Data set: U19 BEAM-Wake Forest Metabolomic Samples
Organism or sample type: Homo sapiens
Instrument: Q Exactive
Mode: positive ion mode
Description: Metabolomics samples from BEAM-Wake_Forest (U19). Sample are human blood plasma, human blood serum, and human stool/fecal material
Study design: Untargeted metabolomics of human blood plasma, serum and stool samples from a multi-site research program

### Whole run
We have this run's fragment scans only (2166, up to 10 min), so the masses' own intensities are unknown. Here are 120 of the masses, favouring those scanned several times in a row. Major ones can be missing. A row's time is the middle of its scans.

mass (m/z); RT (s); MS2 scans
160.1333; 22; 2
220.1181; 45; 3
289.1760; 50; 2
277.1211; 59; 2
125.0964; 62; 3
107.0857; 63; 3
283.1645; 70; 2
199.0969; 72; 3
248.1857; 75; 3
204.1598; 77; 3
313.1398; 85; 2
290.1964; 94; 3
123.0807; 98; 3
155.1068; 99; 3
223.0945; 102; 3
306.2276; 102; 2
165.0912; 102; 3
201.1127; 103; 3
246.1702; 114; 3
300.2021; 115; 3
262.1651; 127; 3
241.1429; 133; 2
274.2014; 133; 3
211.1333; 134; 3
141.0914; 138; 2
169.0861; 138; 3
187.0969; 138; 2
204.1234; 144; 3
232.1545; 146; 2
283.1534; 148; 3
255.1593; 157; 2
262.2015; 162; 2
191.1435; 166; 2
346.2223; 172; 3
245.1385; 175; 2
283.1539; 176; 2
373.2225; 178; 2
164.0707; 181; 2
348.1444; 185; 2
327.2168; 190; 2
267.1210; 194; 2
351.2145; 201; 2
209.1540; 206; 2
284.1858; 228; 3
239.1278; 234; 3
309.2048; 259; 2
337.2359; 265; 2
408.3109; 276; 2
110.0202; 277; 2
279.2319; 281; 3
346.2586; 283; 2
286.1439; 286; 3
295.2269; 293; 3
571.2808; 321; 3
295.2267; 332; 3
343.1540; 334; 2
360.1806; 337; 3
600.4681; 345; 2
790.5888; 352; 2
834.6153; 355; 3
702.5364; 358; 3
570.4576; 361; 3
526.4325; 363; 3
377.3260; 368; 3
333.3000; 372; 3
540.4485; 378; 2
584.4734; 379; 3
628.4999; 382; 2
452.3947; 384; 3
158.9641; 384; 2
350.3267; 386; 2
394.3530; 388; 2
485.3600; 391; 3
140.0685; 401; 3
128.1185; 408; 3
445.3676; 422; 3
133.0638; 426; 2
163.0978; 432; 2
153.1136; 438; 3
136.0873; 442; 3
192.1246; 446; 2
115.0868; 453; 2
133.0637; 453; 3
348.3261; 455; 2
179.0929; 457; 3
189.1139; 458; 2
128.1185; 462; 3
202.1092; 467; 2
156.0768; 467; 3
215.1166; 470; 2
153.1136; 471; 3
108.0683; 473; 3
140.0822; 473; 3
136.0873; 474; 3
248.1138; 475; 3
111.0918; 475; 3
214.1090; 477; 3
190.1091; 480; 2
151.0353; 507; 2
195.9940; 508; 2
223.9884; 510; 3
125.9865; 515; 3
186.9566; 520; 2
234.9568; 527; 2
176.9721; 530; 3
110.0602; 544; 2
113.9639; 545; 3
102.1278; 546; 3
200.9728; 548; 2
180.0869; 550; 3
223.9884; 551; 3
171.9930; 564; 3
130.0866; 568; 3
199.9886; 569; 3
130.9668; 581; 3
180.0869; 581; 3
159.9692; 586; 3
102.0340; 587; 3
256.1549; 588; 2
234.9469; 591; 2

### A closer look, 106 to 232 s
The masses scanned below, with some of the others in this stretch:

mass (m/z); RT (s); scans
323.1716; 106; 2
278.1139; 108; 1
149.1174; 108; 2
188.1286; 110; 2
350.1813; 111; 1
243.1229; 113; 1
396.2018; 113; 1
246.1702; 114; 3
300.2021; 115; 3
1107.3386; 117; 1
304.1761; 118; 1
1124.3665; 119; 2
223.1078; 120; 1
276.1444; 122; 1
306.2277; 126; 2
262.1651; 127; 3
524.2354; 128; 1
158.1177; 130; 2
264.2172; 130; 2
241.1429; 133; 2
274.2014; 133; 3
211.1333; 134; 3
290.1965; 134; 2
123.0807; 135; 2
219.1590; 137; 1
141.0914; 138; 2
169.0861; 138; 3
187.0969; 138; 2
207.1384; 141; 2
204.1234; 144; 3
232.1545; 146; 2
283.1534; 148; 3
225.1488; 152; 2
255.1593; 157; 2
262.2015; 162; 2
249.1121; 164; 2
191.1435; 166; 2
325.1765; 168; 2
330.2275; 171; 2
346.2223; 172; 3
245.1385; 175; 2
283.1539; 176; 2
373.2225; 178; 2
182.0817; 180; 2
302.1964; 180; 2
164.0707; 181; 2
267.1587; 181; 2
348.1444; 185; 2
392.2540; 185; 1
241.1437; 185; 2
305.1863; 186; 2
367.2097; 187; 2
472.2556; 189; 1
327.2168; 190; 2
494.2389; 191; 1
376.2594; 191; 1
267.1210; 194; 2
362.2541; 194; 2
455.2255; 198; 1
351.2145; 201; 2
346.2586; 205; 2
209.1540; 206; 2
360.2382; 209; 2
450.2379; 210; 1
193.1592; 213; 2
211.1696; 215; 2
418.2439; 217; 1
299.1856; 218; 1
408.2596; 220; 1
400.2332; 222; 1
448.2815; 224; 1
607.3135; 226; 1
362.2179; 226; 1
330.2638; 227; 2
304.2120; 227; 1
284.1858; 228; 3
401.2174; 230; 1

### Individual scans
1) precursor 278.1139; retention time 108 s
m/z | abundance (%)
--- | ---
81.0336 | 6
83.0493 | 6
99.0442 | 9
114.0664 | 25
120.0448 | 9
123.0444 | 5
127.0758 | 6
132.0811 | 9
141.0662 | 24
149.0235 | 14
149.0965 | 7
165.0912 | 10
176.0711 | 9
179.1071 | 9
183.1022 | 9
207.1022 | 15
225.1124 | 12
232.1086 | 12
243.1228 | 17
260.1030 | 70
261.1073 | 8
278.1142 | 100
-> Neutral losses: H2O to 260.1030, CH2O2 to 232.1086. Tentative composition C13H16N3O4+. A better scan would help confirm this.

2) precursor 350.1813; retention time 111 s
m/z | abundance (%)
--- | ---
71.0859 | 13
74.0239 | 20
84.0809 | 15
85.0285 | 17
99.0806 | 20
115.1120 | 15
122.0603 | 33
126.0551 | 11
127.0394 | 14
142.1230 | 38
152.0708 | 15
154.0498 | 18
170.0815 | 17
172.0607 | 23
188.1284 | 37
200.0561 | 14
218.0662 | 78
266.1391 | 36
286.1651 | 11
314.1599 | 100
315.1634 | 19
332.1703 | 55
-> Assigned ions: 332.1703 C15H26NO7+, 314.1599 C15H24NO6+, 266.1391 C14H20NO4+, 218.0662 C8H12NO6+, 188.1284 C9H18NO3+, 142.1230 C8H16NO+. C15H28NO8+; most likely C15H27NO8 as [M+H]+. No structure assigned.

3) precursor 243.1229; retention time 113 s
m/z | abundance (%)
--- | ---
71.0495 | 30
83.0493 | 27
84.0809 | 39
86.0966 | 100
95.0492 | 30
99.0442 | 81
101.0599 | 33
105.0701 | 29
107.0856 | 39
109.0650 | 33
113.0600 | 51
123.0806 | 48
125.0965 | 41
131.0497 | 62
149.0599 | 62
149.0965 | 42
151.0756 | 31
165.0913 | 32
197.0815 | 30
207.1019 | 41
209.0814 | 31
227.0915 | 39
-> Neutral losses: 2 H2O to 207.1019, C2H6O to 197.0815. Small ions: 149.0965 C10H13O+, 123.0806 C8H11O+, 113.0600 C6H9O2+, 99.0442 C5H7O2+, 86.0966 C5H12N+. Often a marker: 86.0966 (leucine or isoleucine immonium); isomers are possible.

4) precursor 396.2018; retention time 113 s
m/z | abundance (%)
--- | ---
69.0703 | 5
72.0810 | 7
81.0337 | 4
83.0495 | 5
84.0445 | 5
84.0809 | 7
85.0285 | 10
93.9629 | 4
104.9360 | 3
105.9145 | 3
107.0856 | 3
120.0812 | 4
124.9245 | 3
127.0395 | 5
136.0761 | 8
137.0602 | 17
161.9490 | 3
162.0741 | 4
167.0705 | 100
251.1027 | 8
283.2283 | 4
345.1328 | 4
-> Fragments: 167.0705 C9H11O3+, 137.0602 C8H9O2+, 127.0395 C6H7O3+, 85.0285 C4H5O2+, 83.0495 C5H7O+, 69.0703 C5H9+. C20H30NO7+; most likely C20H26O7 as [M+NH4]+. No structure assigned.

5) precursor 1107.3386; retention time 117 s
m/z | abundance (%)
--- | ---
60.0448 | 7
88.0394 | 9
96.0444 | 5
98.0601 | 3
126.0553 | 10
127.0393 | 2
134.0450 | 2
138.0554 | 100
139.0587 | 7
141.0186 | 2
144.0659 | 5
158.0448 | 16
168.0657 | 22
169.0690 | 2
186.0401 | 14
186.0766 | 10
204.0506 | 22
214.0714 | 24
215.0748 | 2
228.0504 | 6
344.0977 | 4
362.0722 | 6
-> Small ions: 168.0657 C8H10NO3+, 158.0448 C6H8NO4+, 138.0554 C7H8NO2+, 126.0553 C6H8NO2+, 88.0394 C3H6NO2+.

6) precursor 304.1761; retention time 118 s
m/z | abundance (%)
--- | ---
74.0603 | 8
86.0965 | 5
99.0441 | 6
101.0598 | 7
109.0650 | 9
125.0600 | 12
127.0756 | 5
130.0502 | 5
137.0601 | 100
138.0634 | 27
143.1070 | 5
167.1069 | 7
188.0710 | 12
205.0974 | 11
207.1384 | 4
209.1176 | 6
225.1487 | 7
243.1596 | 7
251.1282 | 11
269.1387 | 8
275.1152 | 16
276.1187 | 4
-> C14H26NO6+; most likely C14H22O6 as [M+NH4]+. No structure assigned.

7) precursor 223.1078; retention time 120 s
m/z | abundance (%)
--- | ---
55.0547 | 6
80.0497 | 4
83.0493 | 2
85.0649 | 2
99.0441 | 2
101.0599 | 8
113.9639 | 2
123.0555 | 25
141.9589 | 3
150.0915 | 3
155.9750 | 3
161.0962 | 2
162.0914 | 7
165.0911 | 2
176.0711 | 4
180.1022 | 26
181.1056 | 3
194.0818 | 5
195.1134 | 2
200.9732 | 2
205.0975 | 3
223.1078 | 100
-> The ion is C11H15N2O3+.

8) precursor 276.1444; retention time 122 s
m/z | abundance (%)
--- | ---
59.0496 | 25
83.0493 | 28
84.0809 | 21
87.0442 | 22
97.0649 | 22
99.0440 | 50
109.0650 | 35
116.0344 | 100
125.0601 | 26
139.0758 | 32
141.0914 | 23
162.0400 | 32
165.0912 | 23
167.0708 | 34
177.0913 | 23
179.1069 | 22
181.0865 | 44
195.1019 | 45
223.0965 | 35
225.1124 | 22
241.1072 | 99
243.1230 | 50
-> Assigned ions: 241.1072 C12H17O5+, 195.1019 C11H15O3+, 181.0865 C10H13O3+, 99.0440 C5H7O2+. The ion is C12H22NO6+.

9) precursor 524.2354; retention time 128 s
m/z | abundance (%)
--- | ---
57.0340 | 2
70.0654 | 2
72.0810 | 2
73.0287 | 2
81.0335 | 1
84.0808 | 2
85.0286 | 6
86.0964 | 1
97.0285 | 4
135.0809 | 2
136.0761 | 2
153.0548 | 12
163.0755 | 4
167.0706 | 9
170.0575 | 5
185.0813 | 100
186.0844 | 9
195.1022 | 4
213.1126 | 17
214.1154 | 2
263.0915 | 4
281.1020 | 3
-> C22H38NO13+; most likely C22H34O13 as [M+NH4]+. No structure assigned.

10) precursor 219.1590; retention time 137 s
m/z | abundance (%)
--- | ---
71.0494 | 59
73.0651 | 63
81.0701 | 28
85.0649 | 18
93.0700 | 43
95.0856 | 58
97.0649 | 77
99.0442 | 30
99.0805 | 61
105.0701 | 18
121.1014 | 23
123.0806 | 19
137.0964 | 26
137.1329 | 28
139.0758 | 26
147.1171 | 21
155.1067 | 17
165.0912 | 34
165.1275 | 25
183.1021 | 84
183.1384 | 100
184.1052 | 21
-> Assigned product ions: 183.1384 C11H19O2+, 97.0649 C6H9O+, 73.0651 C4H9O+. C11H23O4+; most likely C11H22O4 as [M+H]+. No structure assigned.

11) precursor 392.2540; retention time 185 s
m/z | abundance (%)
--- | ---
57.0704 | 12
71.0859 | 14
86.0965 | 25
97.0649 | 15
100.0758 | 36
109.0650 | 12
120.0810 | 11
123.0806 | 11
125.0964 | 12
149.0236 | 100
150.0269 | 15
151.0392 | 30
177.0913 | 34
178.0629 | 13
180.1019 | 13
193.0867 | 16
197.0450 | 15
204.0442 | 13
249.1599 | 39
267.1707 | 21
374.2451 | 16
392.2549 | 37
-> Peaks explained: 249.1599 C14H21N2O2+, 177.0913 C11H13O2+, 149.0236 C8H5O3+, 100.0758 C5H10NO+. Tentative composition C21H34N3O4+.

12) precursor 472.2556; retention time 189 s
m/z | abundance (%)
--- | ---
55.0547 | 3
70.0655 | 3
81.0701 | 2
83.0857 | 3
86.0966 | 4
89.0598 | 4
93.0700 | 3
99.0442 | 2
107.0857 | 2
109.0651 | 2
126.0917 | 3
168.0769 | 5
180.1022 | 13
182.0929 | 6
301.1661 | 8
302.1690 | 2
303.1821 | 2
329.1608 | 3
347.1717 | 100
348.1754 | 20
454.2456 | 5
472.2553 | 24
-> Small ions: 168.0769 C7H10N3O2+. Tentative formulas, best first: C24H34N5O5+, score 0.30.

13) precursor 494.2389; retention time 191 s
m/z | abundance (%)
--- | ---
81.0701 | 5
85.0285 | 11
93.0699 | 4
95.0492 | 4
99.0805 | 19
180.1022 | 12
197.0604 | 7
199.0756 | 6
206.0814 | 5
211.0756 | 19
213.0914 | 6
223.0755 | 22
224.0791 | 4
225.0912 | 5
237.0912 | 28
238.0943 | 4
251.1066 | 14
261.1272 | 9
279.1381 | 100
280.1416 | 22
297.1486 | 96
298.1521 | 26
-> Fragment formulas: 297.1486 C19H21O3+, 251.1066 C17H15O2+, 237.0912 C16H13O2+, 223.0755 C15H11O2+, 211.0756 C14H11O2+, 99.0805 C6H11O+. C25H36NO9+; most likely C25H32O9 as [M+NH4]+. No structure assigned.

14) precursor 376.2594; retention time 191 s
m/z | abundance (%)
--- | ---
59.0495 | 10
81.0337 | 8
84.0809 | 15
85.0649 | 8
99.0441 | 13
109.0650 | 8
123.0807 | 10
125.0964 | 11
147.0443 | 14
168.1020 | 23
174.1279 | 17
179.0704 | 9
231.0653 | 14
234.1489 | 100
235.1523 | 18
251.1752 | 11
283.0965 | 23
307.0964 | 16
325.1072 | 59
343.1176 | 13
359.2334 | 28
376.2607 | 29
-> Neutral losses: NH3 to 359.2334. Small ions: 174.1279 C12H16N+, 125.0964 C8H13O+, 99.0441 C5H7O2+, 84.0809 C5H10N+, 59.0495 C3H7O+.

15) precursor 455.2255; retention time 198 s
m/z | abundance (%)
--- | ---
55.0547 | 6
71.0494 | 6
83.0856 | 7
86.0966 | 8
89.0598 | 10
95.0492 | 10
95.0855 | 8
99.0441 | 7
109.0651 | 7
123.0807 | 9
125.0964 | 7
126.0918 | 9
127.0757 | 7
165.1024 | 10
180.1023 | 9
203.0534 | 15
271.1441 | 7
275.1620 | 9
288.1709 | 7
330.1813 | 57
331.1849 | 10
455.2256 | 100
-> Neutral losses: C6H12O6 to 275.1620. Small ions: 165.1024 C9H13N2O+, 126.0918 C7H12NO+, 123.0807 C8H11O+, 95.0492 C6H7O+, 89.0598 C4H9O2+. Often a marker: 89.0598 (polyethylene glycol unit); isomers are possible. Tentative formulas, best first: C19H31N6O7+, score 0.33.

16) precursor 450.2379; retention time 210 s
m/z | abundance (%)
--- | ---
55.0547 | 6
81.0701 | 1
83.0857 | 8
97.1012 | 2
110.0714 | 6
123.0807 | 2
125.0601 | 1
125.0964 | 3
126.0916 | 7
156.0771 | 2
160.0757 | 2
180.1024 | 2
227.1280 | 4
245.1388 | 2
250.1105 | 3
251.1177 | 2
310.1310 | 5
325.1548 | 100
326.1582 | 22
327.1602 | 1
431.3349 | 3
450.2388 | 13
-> Assigned ions: 325.1548 C19H21N2O3+, 126.0916 C7H12NO+, 83.0857 C6H11+, 55.0547 C4H7+. Tentative composition C26H32N3O4+.

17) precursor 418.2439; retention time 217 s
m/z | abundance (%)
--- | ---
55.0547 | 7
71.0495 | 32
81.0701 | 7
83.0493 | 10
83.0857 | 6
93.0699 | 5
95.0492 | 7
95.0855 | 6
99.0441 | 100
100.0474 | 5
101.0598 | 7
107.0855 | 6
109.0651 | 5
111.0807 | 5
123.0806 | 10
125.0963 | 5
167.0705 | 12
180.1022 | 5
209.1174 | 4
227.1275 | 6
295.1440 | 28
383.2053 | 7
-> C20H36NO8+; most likely C20H32O8 as [M+NH4]+. No structure assigned.

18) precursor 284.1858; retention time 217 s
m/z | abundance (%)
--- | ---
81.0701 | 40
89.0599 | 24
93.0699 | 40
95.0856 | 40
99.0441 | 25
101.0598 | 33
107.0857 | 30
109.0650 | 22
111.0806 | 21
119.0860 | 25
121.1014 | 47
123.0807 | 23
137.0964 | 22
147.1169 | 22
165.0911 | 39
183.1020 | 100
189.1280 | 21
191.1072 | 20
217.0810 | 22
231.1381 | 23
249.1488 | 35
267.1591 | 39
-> The ion is C15H26NO4+.

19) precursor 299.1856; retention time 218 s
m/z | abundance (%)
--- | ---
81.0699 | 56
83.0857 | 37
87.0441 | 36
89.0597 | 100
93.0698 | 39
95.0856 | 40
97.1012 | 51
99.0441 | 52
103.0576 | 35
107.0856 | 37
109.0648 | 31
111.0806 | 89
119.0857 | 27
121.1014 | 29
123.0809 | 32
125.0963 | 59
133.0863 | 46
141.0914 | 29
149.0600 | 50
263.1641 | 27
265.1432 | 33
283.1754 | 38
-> Fragment formulas: 125.0963 C8H13O+, 111.0806 C7H11O+, 99.0441 C5H7O2+, 97.1012 C7H13+, 89.0597 C4H9O2+, 81.0699 C6H9+. The ion is C16H27O5+.

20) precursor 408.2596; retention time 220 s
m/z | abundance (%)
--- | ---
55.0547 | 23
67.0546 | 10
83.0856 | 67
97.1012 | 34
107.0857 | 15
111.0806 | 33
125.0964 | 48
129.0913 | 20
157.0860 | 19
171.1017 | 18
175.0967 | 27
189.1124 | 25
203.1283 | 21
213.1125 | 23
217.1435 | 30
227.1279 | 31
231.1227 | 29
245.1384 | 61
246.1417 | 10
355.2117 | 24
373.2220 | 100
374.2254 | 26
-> Peaks explained: 373.2220 C19H33O7+, 245.1384 C12H21O5+, 125.0964 C8H13O+, 83.0856 C6H11+. C19H38NO8+; most likely C19H34O8 as [M+NH4]+. No structure assigned.

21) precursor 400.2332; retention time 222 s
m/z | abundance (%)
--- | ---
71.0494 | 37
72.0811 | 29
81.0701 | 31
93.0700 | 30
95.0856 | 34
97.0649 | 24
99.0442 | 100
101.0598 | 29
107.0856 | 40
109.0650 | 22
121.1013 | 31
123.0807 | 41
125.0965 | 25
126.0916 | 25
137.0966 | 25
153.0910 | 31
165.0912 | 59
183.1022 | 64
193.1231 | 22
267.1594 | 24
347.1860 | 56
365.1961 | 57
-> The ion is C20H34NO7+.

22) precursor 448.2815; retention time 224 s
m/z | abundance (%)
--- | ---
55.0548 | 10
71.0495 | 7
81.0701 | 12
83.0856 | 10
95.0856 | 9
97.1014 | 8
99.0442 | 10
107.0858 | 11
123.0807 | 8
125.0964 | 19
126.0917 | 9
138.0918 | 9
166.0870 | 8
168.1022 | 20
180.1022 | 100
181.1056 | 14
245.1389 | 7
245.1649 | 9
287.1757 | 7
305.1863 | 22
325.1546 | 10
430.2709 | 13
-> Neutral losses: H2O to 430.2709. Tentative composition C24H38N3O5+.

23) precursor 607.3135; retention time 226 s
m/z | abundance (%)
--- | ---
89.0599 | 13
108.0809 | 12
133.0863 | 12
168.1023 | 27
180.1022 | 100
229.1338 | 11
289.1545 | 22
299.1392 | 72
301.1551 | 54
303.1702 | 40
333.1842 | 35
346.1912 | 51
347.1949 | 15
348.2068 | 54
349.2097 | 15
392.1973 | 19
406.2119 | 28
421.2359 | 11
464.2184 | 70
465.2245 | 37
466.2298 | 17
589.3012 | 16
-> Fragments: 464.2184 C26H30N3O5+, 348.2068 C22H26N3O+, 346.1912 C22H24N3O+, 301.1551 C17H21N2O3+, 299.1392 C17H19N2O3+, 180.1022 C10H14NO2+. C33H43N4O7+; most likely C33H42N4O7 as [M+H]+. No structure assigned. Class: Tetrapyrroles and derivatives.

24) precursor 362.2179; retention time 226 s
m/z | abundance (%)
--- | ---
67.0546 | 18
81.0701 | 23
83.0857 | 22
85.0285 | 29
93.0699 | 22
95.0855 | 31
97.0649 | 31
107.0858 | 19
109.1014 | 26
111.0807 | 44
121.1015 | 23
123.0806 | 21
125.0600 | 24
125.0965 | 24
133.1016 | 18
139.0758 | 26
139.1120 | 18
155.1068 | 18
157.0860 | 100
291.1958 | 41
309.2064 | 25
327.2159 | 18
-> Assigned ions: 157.0860 C8H13O3+, 111.0807 C7H11O+, 109.1014 C8H13+, 97.0649 C6H9O+, 95.0855 C7H11+, 85.0285 C4H5O2+. Tentative composition C17H32NO7+.
Structure candidates for C17H28O7 [M+NH4]+, most likely first: Monic acid A, CC(=CC(=O)O)CC1OCC(CC2OC2C(C)C(C)O)C(O)C1O: 0.15 | other: 0.85

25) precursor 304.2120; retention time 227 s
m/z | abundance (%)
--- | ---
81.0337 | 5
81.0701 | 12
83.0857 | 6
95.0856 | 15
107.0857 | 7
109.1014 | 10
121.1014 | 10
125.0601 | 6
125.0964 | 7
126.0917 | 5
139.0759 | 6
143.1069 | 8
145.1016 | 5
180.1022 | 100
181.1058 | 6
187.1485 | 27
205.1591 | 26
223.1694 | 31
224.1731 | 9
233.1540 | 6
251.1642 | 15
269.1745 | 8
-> C15H30NO5+; most likely C15H26O5 as [M+NH4]+. No structure assigned. A better scan would help confirm this.

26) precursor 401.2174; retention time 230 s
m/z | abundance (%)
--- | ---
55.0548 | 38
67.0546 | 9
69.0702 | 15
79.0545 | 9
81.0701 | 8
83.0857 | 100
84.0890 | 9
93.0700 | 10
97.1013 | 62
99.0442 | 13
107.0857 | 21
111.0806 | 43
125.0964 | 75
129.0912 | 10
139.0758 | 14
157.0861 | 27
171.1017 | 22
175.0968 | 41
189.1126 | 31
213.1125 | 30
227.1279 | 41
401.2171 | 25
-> Tentative composition C20H33O8+.

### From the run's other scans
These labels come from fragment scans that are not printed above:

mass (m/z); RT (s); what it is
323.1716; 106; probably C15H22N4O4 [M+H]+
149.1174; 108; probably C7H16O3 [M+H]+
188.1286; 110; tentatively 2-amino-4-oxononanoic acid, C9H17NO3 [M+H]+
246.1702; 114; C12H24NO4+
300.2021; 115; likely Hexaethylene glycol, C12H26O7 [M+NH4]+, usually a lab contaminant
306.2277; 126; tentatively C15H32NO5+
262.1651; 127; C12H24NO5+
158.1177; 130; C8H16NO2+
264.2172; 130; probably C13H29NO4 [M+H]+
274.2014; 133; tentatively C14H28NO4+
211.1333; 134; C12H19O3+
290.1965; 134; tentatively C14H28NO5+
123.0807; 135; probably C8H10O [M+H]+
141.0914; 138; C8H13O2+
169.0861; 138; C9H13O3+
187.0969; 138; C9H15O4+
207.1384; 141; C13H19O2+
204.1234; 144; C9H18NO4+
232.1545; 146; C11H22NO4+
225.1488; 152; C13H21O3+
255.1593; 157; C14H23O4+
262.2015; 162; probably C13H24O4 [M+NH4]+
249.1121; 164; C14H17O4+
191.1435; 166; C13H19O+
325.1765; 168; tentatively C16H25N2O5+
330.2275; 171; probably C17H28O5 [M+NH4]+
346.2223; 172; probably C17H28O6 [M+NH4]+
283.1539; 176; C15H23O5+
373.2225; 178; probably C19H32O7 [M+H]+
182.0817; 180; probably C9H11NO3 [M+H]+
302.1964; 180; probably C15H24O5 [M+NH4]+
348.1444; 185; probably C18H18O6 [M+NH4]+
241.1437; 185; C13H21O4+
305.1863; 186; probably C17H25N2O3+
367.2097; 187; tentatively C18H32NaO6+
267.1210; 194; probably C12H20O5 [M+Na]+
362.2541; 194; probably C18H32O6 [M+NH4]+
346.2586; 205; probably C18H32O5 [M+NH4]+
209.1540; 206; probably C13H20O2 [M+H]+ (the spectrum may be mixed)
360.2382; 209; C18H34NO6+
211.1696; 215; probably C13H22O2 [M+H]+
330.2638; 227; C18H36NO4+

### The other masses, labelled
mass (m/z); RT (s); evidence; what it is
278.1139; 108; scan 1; tentatively C13H16N3O4+
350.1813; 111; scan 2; probably C15H27NO8 [M+H]+
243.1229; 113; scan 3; unlabelled
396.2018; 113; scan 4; probably C20H26O7 [M+NH4]+
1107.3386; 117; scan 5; unlabelled
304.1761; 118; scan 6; probably C14H22O6 [M+NH4]+
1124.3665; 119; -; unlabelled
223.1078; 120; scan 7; C11H15N2O3+
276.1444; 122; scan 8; C12H22NO6+
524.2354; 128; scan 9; probably C22H34O13 [M+NH4]+
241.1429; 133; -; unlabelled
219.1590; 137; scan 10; probably C11H22O4 [M+H]+
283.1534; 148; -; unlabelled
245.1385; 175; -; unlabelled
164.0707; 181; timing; probably [M+H-H2O]+ of the molecule that gives 182.0817 (C9H11NO3)
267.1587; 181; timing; probably [M+H-H2O]+ of the molecule that gives 302.1964 (C15H24O5)
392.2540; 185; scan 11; tentatively C21H34N3O4+
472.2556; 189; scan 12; unlabelled
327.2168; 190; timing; probably [M+H-H2O]+ of the molecule that gives 362.2541 (C18H32O6)
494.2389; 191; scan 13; probably C25H32O9 [M+NH4]+
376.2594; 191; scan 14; unlabelled
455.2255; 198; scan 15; unlabelled
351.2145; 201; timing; probably [M+Na]+ of the molecule that gives 346.2586 (C18H32O5)
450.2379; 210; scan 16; tentatively C26H32N3O4+
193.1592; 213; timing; probably [M+H-H2O]+ of the molecule that gives 211.1696 (C13H22O2)
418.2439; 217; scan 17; probably C20H32O8 [M+NH4]+
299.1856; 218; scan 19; C16H27O5+
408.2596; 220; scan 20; probably C19H34O8 [M+NH4]+
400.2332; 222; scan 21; C20H34NO7+
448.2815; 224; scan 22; tentatively C24H38N3O5+
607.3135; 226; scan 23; probably C33H42N4O7 [M+H]+
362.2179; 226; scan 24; tentatively C17H32NO7+
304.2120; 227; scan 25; probably C15H26O5 [M+NH4]+
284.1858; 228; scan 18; C15H26NO4+
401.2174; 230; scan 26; tentatively C20H33O8+

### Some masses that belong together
- At 180 s, 2 masses probably come from one molecule, C9H11NO3: 182.0817 [M+H]+ and 164.0707 [M+H-H2O]+.
- At 180 s, 2 masses probably come from one molecule, C15H24O5: 302.1964 [M+NH4]+ and 267.1587 [M+H-H2O]+.
- At 194 s, 2 masses probably come from one molecule, C18H32O6: 362.2541 [M+NH4]+ and 327.2168 [M+H-H2O]+.
- At 205 s, 2 masses probably come from one molecule, C18H32O5: 346.2586 [M+NH4]+ and 351.2145 [M+Na]+.
- At 215 s, 2 masses probably come from one molecule, C13H22O2: 211.1696 [M+H]+ and 193.1592 [M+H-H2O]+.